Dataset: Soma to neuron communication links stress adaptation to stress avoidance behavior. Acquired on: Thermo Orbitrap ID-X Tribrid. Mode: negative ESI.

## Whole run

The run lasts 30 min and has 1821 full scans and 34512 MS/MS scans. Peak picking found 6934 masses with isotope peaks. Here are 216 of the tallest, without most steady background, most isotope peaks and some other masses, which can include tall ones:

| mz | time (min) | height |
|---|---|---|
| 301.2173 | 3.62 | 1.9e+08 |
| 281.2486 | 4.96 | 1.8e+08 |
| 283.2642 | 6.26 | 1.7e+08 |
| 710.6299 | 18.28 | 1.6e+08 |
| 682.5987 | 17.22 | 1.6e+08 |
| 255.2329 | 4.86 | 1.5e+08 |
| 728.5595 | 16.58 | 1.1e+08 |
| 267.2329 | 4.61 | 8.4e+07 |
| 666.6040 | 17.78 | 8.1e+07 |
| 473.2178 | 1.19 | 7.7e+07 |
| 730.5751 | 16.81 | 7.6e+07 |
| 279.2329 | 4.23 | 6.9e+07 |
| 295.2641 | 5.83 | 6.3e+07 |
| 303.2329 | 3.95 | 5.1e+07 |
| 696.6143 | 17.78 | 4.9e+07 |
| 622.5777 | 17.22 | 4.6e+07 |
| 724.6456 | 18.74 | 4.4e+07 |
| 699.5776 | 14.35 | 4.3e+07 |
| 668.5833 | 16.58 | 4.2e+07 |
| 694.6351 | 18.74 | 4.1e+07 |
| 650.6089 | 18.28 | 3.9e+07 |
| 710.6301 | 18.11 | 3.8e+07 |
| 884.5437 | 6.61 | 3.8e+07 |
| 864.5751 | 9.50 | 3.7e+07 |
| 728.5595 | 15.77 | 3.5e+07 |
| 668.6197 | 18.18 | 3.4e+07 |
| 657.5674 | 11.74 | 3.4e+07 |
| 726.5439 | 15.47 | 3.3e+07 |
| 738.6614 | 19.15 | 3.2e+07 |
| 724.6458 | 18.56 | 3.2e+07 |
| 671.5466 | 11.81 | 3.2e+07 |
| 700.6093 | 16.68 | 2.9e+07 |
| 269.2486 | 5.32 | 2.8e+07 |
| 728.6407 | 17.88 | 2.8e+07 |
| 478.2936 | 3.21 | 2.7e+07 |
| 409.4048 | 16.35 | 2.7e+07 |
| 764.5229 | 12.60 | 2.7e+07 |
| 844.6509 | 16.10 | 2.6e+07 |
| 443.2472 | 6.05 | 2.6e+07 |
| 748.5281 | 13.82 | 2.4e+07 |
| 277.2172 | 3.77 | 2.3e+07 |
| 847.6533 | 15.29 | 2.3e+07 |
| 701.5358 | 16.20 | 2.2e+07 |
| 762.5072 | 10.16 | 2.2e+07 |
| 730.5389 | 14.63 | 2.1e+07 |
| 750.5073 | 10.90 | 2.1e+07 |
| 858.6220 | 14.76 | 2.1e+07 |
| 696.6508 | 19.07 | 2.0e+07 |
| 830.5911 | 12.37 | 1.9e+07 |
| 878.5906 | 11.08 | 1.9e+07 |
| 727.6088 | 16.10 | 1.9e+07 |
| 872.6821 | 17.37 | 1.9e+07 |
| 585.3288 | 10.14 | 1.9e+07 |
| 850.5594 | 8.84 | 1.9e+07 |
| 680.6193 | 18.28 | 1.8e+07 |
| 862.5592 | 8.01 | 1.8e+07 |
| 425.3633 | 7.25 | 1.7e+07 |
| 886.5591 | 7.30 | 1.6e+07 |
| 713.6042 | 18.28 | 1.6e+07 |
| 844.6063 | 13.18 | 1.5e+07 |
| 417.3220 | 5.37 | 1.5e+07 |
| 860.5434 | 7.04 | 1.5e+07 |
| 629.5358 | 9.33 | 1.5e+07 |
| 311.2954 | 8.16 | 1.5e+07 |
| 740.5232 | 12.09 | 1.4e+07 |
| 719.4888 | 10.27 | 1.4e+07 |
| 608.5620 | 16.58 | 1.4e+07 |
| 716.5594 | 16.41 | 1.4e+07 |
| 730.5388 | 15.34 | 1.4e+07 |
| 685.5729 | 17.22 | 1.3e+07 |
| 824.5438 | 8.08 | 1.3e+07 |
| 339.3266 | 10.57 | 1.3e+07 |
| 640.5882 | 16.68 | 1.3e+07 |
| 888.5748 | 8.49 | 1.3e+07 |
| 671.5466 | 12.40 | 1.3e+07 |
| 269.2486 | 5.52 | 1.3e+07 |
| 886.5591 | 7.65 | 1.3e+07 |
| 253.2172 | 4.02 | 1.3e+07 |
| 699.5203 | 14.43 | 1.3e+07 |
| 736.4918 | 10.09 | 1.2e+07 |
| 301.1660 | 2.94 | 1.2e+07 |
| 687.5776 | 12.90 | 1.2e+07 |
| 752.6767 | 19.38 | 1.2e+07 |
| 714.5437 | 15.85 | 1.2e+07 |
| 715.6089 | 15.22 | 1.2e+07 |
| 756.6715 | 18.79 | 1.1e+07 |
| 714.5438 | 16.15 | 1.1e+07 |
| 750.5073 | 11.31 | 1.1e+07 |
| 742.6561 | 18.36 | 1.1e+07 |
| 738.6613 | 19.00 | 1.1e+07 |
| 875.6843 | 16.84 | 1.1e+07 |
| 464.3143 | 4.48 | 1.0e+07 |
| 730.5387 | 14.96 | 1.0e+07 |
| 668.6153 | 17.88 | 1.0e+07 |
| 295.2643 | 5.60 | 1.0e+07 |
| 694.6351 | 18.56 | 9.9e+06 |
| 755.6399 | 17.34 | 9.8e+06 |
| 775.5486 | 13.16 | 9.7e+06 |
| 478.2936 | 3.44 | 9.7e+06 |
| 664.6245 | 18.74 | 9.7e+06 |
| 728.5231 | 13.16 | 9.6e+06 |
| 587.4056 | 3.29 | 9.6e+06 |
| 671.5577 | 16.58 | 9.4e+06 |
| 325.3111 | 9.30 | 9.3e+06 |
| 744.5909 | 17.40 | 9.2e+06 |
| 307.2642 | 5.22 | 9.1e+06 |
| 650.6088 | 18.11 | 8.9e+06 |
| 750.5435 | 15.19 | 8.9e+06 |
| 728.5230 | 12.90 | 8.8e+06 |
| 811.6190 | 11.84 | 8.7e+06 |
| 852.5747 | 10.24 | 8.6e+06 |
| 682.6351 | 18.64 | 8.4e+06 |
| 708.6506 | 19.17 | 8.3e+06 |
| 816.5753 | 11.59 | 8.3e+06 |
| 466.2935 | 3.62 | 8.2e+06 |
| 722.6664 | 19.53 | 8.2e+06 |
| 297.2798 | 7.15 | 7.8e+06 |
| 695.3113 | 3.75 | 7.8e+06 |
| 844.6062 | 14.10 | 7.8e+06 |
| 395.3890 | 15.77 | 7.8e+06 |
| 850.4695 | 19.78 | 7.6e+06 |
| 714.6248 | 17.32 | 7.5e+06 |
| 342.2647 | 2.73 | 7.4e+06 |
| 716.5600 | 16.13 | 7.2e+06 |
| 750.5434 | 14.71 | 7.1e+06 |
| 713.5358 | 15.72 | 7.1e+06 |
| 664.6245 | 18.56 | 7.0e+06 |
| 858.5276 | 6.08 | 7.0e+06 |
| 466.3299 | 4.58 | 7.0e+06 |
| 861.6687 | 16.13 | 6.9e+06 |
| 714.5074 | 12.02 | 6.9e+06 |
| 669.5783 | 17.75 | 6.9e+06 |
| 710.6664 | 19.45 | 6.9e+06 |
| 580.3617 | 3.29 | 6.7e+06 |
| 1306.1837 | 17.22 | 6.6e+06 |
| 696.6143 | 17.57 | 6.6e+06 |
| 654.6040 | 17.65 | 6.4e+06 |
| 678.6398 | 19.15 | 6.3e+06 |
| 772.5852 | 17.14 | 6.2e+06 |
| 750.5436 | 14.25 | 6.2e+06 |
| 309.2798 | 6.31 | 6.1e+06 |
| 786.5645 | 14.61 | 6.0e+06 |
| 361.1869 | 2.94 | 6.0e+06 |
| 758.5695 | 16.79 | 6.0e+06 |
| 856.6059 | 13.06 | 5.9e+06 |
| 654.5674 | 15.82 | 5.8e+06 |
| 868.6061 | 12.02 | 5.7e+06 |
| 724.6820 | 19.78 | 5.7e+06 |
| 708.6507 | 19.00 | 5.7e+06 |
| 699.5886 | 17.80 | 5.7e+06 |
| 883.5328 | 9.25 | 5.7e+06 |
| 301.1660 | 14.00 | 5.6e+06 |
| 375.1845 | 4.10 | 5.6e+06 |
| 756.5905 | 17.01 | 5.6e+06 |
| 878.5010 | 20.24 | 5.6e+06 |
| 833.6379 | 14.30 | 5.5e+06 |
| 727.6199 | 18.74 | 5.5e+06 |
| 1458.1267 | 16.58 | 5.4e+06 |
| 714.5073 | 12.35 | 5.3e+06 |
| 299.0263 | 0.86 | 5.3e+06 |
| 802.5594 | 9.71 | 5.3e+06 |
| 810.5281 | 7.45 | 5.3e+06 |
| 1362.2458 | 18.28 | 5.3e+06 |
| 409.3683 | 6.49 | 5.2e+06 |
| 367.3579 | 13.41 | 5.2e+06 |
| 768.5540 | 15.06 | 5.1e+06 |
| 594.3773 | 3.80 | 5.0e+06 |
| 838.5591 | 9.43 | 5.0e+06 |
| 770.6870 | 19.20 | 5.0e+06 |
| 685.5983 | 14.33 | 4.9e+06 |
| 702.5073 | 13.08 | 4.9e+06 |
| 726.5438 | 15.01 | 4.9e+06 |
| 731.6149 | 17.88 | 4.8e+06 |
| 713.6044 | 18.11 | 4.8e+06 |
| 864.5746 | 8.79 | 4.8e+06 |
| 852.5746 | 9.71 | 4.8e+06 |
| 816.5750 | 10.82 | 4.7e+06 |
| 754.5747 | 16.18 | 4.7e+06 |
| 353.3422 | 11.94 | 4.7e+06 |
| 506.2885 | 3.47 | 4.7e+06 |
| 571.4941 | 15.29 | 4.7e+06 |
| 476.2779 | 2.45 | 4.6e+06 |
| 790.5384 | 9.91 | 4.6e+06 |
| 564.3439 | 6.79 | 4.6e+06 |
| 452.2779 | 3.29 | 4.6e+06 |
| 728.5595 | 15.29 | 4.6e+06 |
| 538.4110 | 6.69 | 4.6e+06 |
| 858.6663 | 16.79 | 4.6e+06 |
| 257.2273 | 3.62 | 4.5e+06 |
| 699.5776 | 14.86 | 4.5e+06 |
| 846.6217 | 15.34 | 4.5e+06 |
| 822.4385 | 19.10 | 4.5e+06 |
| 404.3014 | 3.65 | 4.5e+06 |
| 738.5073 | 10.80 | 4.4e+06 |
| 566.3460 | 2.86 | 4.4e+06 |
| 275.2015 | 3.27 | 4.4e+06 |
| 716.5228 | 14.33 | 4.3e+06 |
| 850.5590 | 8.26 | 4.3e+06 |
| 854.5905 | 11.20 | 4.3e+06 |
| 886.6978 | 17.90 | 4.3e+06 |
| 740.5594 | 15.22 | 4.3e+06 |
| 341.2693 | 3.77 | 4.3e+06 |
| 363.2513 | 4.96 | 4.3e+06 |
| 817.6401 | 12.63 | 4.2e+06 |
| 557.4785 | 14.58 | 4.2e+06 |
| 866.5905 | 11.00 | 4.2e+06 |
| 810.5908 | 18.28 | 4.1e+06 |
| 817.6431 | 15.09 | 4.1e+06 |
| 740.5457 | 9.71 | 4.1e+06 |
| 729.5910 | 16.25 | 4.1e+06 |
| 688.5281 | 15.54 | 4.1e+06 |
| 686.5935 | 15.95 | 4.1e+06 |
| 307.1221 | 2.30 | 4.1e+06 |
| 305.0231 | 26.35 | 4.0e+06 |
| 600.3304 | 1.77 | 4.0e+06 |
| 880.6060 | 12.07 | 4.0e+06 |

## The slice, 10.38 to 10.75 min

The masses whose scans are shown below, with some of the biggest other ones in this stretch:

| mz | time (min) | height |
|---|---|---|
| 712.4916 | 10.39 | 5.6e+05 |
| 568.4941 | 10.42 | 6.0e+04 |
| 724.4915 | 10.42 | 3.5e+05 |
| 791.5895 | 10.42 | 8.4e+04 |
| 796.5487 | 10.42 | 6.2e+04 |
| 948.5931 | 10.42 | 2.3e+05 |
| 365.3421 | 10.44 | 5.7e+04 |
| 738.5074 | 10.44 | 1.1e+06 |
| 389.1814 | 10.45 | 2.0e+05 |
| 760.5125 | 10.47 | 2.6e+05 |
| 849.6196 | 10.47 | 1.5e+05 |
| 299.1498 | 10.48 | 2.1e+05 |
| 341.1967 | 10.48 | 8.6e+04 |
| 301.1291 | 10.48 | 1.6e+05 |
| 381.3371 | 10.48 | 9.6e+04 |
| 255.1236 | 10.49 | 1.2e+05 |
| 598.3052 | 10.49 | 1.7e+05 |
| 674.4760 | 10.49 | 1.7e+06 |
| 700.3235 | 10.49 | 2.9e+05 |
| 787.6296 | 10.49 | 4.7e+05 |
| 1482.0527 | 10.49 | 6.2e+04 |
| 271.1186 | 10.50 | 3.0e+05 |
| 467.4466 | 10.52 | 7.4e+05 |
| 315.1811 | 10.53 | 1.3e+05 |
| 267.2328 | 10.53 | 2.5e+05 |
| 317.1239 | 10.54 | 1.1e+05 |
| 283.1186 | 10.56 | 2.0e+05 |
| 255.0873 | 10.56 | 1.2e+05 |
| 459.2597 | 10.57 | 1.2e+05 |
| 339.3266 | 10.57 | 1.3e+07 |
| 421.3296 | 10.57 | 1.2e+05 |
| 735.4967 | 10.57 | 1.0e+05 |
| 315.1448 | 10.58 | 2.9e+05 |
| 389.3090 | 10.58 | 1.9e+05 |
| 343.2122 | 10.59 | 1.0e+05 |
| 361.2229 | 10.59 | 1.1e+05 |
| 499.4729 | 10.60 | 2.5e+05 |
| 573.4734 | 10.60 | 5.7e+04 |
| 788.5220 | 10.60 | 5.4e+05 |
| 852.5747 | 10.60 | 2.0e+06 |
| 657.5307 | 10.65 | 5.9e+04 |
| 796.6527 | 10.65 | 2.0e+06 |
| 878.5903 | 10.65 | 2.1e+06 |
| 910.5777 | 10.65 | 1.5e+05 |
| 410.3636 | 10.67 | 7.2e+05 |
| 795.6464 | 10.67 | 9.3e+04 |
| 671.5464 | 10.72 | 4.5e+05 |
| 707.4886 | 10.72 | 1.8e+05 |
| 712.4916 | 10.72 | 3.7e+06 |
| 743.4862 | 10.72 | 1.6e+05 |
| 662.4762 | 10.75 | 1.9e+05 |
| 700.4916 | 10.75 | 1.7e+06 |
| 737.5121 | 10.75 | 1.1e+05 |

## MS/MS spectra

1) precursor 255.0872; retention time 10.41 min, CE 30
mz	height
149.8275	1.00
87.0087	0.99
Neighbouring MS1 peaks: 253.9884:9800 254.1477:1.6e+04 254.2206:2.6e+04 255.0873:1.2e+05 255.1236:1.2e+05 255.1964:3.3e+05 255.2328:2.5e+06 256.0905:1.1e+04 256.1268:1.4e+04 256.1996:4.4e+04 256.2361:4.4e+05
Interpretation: Ion formula probably C12H15O6-. This scan alone may not settle the call. The spectrum may be mixed.

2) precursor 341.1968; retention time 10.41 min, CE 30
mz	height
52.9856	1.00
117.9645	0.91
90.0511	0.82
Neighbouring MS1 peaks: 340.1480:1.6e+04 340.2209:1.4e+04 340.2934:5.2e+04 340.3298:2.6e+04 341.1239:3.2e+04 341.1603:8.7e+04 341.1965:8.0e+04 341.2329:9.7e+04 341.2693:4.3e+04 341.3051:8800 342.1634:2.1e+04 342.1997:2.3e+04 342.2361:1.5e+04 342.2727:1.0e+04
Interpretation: Ion formula probably C18H29O6-. This scan alone may not settle the call. The spectrum may be mixed.

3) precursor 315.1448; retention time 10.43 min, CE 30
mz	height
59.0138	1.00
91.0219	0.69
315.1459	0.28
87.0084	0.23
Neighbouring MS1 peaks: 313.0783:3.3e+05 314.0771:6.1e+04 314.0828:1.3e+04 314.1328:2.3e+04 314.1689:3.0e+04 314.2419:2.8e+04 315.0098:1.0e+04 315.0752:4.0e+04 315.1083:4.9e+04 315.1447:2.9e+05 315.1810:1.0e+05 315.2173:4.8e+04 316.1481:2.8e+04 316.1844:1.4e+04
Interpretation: Ion formula C15H23O7-; adduct and structure open. This scan alone may not settle the call. Confidence 0.93.
Fragment ions:
59.0138: C2H3O2-
87.0084: C3H3O3-
315.1459: C15H23O7- precursor

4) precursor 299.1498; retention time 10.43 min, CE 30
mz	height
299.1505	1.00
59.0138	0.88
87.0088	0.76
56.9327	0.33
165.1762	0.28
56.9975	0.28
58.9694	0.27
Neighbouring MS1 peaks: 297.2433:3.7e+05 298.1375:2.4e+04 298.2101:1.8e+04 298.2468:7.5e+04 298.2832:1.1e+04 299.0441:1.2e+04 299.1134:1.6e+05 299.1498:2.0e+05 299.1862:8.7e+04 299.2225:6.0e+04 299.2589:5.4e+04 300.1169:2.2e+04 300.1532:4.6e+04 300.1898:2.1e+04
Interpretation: Ion formula C15H23O6-; adduct and structure open. This scan alone may not settle the call. Confidence 0.96. The spectrum may be mixed.
Fragment ions:
56.9975: C2HO2-
59.0138: C2H3O2-
87.0088: C3H3O3-
299.1505: C15H23O6- precursor

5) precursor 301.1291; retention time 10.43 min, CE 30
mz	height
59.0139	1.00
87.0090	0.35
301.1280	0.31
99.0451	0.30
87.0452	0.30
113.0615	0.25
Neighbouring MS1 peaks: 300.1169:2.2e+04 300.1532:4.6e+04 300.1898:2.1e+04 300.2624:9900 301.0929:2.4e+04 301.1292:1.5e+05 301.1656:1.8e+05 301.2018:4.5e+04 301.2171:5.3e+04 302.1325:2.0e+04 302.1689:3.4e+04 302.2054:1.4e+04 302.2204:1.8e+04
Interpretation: Ion formula probably C14H21O7-. Confidence 0.87. The spectrum may be mixed.
Fragment ions:
59.0139: C2H3O2-
87.0090: C3H3O3-
87.0452: C4H7O2-
99.0451: C5H7O2-
113.0615: C6H9O2- loss of C8H12O5
301.1280: C14H21O7- precursor

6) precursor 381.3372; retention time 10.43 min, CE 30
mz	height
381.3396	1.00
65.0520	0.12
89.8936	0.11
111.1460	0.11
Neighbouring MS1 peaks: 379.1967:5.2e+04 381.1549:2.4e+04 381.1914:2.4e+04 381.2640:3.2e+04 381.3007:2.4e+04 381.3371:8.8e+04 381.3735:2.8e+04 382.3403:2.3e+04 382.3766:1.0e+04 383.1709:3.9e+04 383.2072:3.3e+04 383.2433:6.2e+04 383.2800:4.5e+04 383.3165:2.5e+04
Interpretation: Ion formula probably C24H45O3-. This scan alone may not settle the call. The spectrum may be mixed.

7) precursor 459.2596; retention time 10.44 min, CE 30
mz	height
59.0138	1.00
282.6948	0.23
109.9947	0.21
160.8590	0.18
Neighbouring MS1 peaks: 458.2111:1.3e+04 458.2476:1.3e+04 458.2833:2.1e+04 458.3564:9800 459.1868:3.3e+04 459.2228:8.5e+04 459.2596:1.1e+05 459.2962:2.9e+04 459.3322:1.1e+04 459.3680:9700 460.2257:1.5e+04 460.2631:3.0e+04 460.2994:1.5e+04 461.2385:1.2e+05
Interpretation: Ion formula probably C23H39O9-. This scan alone may not settle the call. Confidence 0.75. The spectrum may be mixed.
Fragment ions:
59.0138: C2H3O2-

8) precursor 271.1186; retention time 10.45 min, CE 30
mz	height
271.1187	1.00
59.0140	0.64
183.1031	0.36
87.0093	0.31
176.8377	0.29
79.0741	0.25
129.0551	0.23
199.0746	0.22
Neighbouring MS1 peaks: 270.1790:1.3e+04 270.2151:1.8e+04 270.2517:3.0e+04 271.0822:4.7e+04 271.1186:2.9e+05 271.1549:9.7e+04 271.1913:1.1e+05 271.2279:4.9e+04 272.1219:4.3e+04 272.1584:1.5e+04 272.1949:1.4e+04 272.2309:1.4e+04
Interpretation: Ion formula probably C13H19O6-. Confidence 0.65. The spectrum may be mixed.
Fragment ions:
59.0140: C2H3O2-
87.0093: C3H3O3- loss of C10H16O3
129.0551: C6H9O3- loss of C7H10O3
183.1031: C10H15O3- loss of C3H4O3
271.1187: C13H19O6- precursor

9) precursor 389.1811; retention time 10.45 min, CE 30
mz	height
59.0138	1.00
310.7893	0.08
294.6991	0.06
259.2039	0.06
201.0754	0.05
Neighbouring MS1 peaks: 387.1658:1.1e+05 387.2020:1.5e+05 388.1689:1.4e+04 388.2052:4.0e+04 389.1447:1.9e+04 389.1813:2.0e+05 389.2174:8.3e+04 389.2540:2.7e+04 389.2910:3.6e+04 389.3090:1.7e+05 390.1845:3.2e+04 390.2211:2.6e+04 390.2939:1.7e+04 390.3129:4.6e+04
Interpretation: Ion formula probably C18H29O9-. Confidence 0.85. The spectrum may be mixed.
Fragment ions:
59.0138: C2H3O2-

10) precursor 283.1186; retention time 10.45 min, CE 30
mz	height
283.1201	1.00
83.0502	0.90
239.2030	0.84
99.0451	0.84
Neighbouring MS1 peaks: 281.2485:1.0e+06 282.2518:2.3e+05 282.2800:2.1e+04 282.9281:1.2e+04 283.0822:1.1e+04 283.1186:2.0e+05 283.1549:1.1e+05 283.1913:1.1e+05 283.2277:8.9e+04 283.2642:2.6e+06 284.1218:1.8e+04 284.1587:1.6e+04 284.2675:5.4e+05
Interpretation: Ion formula C14H19O6-; adduct and structure open. This scan alone may not settle the call. Confidence 0.96. The spectrum may be mixed.
Fragment ions:
83.0502: C5H7O-
99.0451: C5H7O2- loss of C9H12O4
283.1201: C14H19O6- precursor

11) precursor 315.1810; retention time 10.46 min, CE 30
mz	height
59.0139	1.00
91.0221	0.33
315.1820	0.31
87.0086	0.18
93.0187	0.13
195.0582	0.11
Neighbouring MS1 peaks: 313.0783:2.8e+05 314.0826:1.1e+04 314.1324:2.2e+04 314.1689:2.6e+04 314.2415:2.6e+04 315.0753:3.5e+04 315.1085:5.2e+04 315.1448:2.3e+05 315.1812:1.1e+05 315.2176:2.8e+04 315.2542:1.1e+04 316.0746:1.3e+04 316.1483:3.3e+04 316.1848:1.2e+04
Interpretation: Ion formula C16H27O6-; adduct and structure open. This scan alone may not settle the call. Confidence 0.96. The spectrum may be mixed.
Fragment ions:
59.0139: C2H3O2-
87.0086: C3H3O3-
93.0187: C2H5O4-
315.1820: C16H27O6- precursor

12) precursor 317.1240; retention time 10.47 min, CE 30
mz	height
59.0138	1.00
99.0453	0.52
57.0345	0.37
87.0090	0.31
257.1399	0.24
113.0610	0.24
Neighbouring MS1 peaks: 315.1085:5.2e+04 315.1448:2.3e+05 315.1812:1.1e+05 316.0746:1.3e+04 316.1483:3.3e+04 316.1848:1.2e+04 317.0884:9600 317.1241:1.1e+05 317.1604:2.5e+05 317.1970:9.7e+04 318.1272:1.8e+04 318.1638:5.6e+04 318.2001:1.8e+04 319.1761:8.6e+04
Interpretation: Ion formula probably C14H21O8-. Confidence 0.57. The spectrum may be mixed.
Fragment ions:
57.0345: C3H5O-
59.0138: C2H3O2-
87.0090: C3H3O3-
99.0453: C5H7O2-
113.0610: C6H9O2-

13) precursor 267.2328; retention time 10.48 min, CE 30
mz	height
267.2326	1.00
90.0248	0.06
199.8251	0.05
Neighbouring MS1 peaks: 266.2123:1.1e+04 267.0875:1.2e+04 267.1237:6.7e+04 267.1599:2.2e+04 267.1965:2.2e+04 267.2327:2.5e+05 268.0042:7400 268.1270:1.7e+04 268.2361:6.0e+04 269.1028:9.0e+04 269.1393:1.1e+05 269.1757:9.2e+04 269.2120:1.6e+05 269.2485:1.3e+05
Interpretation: Ion formula C17H31O2-; adduct and structure open. Possibly formed in the source.

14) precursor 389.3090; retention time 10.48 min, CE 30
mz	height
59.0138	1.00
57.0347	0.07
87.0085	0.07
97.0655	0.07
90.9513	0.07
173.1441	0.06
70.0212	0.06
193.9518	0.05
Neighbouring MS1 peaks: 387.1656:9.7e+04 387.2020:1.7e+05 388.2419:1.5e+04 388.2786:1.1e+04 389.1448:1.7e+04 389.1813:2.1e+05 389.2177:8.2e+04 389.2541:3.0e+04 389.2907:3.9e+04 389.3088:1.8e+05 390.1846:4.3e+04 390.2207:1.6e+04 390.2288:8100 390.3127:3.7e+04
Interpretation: Candidate ion formulas, none certain: C22H45O3S- 0.51. Top candidate: [M-H]- of C22H46O3S. If C22H45O3S-: fragment formulas: 97.0655 C6H9O-, 87.0085 C3H3O3-, 59.0138 C2H3O2-, 57.0347 C3H5O-. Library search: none. The spectrum may be mixed.

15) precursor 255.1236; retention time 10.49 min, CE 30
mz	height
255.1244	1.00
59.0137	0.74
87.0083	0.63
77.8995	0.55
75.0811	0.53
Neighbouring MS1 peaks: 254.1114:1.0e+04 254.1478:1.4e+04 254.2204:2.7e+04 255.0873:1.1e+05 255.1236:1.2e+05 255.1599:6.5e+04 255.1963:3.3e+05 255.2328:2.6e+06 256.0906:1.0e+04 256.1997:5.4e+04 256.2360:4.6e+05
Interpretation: Ion formula probably C13H19O5-. Confidence 0.89. The spectrum may be mixed.
Fragment ions:
59.0137: C2H3O2- loss of C11H16O3
75.0811: C4H11O- loss of C9H8O4
87.0083: C3H3O3- loss of C10H16O2
255.1244: C13H19O5- precursor

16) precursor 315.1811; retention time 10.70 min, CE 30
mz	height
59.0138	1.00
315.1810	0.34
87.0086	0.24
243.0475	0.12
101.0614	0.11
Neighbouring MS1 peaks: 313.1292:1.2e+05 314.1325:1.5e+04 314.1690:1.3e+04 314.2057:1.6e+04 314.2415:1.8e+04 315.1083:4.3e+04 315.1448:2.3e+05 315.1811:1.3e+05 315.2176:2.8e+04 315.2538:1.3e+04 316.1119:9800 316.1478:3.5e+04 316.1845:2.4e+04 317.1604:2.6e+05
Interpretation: Ion formula C16H27O6-; adduct and structure open. Confidence 0.97.
Fragment ions:
59.0138: C2H3O2-
87.0086: C3H3O3-
101.0614: C5H9O2-
315.1810: C16H27O6- precursor

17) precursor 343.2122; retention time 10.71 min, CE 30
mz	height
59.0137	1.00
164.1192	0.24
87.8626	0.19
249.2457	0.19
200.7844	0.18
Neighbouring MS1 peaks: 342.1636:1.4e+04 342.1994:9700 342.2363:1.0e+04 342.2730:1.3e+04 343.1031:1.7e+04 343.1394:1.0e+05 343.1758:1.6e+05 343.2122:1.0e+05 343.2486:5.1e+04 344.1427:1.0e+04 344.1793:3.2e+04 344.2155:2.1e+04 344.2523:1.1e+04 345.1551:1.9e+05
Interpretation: Ion formula C18H31O6-; adduct and structure open. Confidence 0.93.
Fragment ions:
59.0137: C2H3O2-

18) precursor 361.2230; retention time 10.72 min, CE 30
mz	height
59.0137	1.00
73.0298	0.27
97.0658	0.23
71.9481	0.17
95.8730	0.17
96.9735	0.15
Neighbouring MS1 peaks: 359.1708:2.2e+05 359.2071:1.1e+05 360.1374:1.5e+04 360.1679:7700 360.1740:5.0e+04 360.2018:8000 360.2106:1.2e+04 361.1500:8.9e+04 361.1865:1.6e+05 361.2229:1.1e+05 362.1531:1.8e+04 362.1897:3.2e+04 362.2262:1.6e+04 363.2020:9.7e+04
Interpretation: Ion formula C18H33O7-; adduct and structure open. Confidence 0.97.
Fragment ions:
59.0137: C2H3O2-
73.0298: C3H5O2-
97.0658: C6H9O-

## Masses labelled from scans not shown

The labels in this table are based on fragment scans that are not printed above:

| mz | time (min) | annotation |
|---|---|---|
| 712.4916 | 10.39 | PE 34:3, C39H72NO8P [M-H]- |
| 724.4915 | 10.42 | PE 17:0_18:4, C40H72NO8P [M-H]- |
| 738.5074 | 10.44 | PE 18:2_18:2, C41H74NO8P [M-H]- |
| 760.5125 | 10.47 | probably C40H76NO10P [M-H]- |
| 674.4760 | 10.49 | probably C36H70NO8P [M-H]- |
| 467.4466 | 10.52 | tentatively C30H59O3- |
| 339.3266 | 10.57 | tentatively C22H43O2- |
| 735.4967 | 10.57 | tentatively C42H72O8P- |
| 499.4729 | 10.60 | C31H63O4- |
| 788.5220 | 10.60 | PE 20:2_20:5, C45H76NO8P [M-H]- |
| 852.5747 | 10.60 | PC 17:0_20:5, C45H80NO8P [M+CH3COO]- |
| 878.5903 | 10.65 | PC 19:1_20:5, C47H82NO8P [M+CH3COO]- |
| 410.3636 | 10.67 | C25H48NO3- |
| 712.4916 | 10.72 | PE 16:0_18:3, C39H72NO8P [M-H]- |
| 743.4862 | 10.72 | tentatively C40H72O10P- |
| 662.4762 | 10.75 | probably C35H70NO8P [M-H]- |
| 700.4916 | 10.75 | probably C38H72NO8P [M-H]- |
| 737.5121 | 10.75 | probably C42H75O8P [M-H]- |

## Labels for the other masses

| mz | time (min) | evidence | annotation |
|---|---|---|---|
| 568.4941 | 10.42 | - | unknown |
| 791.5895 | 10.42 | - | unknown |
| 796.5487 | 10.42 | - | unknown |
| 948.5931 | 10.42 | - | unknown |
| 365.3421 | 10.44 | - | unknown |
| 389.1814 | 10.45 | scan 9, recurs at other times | tentatively C18H29O9- (the spectrum may be mixed) (perhaps background, or a peak's tail) |
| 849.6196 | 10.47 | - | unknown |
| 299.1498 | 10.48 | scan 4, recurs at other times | probably C15H23O6- (the spectrum may be mixed) (perhaps background, or a peak's tail) |
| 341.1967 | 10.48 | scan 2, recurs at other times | tentatively C18H29O6- (the spectrum may be mixed) (perhaps background, or a peak's tail) |
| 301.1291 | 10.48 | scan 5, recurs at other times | tentatively C14H21O7- (the spectrum may be mixed) (perhaps background, or a peak's tail) |
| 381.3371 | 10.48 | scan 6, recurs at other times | tentatively C24H45O3- (the spectrum may be mixed) (perhaps background, or a peak's tail) |
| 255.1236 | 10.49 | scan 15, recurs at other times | tentatively C13H19O5- (the spectrum may be mixed) (perhaps background, or a peak's tail) |
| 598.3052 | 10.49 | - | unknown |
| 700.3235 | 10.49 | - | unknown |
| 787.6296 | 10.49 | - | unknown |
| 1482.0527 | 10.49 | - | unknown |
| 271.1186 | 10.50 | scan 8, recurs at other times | tentatively C13H19O6- (the spectrum may be mixed) (perhaps background, or a peak's tail) |
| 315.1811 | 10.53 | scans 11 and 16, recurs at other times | probably C16H27O6- (the spectrum may be mixed) (perhaps background, or a peak's tail) |
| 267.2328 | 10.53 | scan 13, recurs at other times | probably C17H31O2- (perhaps background, or a peak's tail) |
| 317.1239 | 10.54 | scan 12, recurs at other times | tentatively C14H21O8- (the spectrum may be mixed) (perhaps background, or a peak's tail) |
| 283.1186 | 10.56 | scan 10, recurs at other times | probably C14H19O6- (the spectrum may be mixed) (perhaps background, or a peak's tail) |
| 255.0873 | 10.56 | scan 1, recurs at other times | tentatively C12H15O6- (the spectrum may be mixed) (perhaps background, or a peak's tail) |
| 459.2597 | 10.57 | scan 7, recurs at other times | tentatively C23H39O9- (the spectrum may be mixed) (perhaps background, or a peak's tail) |
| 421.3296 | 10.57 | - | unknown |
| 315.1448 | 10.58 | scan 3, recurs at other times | probably C15H23O7- (perhaps background, or a peak's tail) |
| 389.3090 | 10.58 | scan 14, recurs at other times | unknown (perhaps background, or a peak's tail) |
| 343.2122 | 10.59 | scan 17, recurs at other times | C18H31O6- (perhaps background, or a peak's tail) |
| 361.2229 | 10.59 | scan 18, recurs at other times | C18H33O7- (perhaps background, or a peak's tail) |
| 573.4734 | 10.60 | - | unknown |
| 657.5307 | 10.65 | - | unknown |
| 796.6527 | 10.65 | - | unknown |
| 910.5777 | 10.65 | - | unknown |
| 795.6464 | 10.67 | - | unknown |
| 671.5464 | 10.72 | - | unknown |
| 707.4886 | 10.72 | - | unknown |